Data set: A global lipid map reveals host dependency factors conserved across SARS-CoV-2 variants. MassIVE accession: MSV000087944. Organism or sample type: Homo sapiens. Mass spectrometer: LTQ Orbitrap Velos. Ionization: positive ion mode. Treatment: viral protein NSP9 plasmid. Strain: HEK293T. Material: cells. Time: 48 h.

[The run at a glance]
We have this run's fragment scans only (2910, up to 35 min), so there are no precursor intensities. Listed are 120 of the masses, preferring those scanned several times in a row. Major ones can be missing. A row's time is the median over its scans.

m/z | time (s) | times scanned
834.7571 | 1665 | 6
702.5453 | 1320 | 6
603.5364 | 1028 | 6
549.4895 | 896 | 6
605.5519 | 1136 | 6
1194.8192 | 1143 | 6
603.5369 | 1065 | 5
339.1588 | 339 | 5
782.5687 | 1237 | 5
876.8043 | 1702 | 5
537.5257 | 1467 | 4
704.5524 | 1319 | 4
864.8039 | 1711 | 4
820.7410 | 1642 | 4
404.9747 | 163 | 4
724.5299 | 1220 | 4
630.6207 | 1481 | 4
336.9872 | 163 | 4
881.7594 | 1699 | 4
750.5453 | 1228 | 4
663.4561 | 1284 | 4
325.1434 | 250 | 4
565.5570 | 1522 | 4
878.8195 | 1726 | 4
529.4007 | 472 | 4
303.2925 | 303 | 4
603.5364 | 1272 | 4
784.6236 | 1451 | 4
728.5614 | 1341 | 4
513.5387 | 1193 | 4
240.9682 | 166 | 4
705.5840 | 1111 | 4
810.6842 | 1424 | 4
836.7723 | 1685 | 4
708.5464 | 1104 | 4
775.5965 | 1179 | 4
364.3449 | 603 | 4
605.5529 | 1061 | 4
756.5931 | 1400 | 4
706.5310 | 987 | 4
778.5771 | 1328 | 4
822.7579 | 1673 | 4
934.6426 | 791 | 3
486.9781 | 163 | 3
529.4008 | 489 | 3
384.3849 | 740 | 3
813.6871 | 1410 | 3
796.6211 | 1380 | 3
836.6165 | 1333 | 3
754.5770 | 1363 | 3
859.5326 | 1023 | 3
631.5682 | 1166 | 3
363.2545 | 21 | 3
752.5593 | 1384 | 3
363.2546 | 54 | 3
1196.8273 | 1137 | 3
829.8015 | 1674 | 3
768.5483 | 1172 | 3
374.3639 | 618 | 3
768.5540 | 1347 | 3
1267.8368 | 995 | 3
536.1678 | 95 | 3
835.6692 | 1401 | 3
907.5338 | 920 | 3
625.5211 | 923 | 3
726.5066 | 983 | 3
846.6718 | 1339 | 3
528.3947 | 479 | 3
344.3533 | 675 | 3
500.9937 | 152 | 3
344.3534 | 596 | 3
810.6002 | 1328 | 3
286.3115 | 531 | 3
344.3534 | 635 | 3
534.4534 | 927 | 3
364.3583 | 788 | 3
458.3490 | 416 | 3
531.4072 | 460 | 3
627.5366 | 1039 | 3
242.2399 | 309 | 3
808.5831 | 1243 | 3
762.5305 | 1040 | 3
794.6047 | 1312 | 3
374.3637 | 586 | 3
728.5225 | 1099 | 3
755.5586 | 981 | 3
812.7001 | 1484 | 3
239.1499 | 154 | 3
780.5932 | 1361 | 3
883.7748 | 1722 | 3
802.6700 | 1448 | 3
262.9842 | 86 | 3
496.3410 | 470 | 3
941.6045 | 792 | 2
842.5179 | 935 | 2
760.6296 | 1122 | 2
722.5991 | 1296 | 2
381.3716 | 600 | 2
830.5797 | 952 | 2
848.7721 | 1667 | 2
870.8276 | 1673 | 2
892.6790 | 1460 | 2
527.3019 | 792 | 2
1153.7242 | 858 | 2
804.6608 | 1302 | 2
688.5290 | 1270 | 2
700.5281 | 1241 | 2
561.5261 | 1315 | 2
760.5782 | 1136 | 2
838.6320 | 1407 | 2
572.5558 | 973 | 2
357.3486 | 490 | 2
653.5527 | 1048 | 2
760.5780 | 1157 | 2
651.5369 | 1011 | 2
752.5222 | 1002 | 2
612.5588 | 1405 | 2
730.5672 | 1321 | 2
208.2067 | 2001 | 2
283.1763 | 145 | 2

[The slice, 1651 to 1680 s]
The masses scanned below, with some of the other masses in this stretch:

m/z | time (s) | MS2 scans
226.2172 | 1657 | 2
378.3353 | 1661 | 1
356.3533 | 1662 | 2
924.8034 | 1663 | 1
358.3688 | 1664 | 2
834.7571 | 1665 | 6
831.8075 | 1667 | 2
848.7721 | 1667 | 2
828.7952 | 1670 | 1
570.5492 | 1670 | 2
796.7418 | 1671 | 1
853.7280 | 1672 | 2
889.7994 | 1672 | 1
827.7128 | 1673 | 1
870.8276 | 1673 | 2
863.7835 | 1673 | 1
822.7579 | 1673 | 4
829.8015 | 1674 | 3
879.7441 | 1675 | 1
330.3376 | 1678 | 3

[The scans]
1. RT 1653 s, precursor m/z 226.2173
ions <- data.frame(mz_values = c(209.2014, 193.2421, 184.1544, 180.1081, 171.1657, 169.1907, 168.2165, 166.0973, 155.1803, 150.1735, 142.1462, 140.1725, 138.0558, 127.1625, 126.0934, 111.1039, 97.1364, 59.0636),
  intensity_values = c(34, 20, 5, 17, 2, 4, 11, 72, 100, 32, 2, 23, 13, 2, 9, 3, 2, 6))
Tentative composition C14H28NO+. A better scan would help confirm this. Much of the strong signal is not assigned to this ion.

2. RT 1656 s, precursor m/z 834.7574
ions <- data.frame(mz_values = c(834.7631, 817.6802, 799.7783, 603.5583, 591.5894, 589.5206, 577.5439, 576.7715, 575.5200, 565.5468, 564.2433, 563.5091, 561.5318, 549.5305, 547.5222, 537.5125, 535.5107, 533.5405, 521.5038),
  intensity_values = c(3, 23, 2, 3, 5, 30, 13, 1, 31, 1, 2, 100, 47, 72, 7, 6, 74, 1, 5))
Tentative composition C52H100NO6+.

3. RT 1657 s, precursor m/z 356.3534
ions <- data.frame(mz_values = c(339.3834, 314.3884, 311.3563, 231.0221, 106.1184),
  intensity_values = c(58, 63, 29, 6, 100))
Composition C22H46NO2+; not identified further. Much of the strong signal is not assigned to this ion.

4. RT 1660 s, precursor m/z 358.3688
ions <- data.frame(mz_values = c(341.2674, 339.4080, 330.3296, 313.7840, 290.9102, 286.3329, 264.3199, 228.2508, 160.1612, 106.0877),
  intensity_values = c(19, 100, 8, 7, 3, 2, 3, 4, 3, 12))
Tentative composition C22H48NO2+.

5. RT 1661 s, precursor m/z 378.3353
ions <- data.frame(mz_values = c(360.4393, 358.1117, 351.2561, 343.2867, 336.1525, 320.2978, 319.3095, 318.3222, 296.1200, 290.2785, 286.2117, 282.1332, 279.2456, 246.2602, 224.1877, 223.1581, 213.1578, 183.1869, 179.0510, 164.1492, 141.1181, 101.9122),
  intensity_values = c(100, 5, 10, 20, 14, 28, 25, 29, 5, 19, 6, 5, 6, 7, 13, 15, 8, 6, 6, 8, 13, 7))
Composition C22H45NNaO2+; not identified further. This ion alone may not settle the call. Much of the strong signal is not assigned to this ion.

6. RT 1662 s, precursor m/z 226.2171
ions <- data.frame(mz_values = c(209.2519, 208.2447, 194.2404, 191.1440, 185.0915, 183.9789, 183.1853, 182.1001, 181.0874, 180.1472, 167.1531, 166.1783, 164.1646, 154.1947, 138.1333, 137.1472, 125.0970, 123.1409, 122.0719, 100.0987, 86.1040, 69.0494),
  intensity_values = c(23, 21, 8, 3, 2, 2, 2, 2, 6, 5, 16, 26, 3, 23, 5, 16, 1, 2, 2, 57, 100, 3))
Tentative composition C14H28NO+. A better scan would help confirm this. Much of the strong signal is not assigned to this ion.

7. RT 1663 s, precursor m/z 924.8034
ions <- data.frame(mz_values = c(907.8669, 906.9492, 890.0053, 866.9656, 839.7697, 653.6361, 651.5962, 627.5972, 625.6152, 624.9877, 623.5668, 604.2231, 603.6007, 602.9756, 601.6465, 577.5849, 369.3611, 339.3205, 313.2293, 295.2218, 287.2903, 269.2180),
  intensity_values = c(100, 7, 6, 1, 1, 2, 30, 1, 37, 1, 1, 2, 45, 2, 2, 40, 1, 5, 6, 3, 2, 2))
Composition C59H106NO6+; not identified further. A better scan would help confirm this.

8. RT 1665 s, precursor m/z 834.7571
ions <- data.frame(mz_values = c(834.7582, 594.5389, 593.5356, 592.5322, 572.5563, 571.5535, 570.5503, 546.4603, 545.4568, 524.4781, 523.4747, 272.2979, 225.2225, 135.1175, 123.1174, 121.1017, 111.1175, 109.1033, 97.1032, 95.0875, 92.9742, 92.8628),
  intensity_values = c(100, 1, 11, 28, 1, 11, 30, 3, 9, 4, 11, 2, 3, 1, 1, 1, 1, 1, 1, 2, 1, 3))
Tentative composition C52H100NO6+. A better scan would help confirm this.

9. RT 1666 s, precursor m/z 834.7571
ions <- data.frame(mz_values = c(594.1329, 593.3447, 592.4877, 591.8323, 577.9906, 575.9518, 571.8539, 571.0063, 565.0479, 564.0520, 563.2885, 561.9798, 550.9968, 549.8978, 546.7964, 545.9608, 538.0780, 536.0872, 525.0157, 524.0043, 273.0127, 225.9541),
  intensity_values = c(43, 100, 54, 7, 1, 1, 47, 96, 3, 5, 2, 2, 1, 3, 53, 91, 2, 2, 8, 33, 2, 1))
Tentative composition C52H100NO6+. Much of the strong signal is not assigned to this ion.

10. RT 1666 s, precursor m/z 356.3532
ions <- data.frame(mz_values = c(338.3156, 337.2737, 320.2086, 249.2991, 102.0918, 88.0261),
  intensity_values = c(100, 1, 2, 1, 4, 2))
Tentative composition C22H46NO2+.

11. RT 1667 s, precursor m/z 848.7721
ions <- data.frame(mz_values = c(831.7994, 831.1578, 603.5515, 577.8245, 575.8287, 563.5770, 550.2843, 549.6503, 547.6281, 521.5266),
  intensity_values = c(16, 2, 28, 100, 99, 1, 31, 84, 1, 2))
Composition C53H102NO6+; not identified further. A better scan would help confirm this. Much of the strong signal is not assigned to this ion.

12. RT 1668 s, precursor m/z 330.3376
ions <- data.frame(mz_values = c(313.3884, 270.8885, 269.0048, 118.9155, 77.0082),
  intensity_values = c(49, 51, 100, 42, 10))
Tentative composition C20H44NO2+. Much of the strong signal is not assigned to this ion.

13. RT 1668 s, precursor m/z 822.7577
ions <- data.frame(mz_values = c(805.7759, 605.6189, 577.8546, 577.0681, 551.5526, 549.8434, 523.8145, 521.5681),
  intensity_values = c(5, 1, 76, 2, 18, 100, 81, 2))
Tentative composition C51H100NO6+. A better scan would help confirm this. Much of the strong signal is not assigned to this ion.

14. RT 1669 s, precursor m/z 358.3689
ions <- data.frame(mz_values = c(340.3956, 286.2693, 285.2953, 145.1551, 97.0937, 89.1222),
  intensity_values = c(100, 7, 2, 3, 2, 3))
Tentative composition C22H48NO2+.

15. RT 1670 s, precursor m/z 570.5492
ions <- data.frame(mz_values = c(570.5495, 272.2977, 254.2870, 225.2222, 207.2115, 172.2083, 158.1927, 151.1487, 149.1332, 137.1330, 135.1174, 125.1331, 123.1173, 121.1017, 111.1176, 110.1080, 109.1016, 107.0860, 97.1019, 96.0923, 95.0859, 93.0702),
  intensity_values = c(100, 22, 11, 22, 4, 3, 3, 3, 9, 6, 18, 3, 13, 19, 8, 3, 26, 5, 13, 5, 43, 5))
Low-mass fragments fit 151.1487 C11H19+, 149.1332 C11H17+, 137.1330 C10H17+, 135.1174 C10H15+, 125.1331 C9H17+, 123.1173 C9H15+, 121.1017 C9H13+, 111.1176 C8H15+, 109.1016 C8H13+, 107.0860 C8H11+, 97.1019 C7H13+, 95.0859 C7H11+, 93.0702 C7H9+.

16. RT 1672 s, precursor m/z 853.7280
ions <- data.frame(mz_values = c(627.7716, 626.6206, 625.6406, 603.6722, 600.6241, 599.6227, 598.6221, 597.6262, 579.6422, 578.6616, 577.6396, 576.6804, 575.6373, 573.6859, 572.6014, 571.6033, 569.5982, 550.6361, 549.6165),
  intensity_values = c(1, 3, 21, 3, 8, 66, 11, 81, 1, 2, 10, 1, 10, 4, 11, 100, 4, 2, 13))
Composition C53H98NaO6+; not identified further. A better scan would help confirm this.

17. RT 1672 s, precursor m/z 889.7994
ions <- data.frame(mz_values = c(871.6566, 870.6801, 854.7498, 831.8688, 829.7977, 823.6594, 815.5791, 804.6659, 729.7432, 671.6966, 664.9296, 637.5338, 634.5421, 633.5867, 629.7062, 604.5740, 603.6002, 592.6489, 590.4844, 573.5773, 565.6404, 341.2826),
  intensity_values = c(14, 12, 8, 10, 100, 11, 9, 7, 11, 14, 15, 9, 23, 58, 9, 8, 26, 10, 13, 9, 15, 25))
Tentative composition C55H105N2O6+. This ion alone may not settle the call.

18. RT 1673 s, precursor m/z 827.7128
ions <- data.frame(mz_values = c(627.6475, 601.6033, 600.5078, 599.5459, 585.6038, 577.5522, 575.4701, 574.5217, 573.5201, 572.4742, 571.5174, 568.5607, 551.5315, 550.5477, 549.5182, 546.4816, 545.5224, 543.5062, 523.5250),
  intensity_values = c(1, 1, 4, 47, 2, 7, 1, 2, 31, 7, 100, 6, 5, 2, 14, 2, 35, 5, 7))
Tentative composition C51H96NaO6+. A better scan would help confirm this. Much of the strong signal is not assigned to this ion.

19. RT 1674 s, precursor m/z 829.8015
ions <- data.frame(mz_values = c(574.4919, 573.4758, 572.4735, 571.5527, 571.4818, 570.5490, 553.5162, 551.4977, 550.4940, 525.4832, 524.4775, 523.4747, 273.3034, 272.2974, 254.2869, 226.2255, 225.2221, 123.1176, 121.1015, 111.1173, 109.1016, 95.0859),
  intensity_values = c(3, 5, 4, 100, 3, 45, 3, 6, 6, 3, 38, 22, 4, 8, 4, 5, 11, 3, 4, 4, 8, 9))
Low-mass fragments fit 109.1016 C8H13+, 95.0859 C7H11+.

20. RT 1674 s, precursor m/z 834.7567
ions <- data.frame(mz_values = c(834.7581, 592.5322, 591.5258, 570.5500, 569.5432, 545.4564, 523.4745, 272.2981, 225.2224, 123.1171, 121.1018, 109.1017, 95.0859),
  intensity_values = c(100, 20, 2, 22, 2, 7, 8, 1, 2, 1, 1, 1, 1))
Tentative composition C52H100NO6+. A better scan would help confirm this.

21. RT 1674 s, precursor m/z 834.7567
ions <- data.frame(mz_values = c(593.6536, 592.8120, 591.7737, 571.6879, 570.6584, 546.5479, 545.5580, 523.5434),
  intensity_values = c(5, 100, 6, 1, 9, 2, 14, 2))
Tentative composition C52H100NO6+. A better scan would help confirm this. Much of the strong signal is not assigned to this ion.

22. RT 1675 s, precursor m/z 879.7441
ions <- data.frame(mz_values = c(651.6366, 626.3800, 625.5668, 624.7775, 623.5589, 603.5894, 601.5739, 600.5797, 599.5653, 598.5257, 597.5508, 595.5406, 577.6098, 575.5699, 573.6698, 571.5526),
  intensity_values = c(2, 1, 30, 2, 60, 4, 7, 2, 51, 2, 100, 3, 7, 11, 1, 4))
Composition C55H100NaO6+; not identified further. A better scan would help confirm this.

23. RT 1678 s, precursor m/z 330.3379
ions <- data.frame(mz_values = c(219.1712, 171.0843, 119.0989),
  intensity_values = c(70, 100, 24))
Tentative composition C20H44NO2+. Much of the strong signal is not assigned to this ion.

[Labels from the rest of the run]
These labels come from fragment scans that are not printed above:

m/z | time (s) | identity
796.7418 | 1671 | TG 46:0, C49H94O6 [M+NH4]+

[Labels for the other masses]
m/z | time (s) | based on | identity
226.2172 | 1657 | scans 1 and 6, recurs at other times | tentatively C14H28NO+ (the spectrum may be mixed) (perhaps background, or a peak's tail)
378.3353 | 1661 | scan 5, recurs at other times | probably C22H45NNaO2+ (the spectrum may be mixed) (perhaps background, or a peak's tail)
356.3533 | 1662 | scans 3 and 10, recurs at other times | probably C22H46NO2+ (the spectrum may be mixed) (perhaps background, or a peak's tail)
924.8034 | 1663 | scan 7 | probably C59H106NO6+
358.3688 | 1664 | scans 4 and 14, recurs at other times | tentatively C22H48NO2+ (perhaps background, or a peak's tail)
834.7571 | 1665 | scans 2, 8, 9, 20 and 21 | tentatively C52H100NO6+
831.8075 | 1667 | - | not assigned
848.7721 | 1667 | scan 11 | probably C53H102NO6+ (the spectrum may be mixed)
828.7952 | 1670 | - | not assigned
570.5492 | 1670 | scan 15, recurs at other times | not assigned (perhaps background, or a peak's tail)
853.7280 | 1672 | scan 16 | probably C53H98NaO6+
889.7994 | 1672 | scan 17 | tentatively C55H105N2O6+
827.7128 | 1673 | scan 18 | tentatively C51H96NaO6+ (the spectrum may be mixed)
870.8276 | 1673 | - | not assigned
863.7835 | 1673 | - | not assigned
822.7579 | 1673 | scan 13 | tentatively C51H100NO6+ (the spectrum may be mixed)
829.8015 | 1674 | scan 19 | not assigned
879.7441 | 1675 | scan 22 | probably C55H100NaO6+
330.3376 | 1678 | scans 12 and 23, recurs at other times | tentatively C20H44NO2+ (the spectrum may be mixed) (perhaps background, or a peak's tail)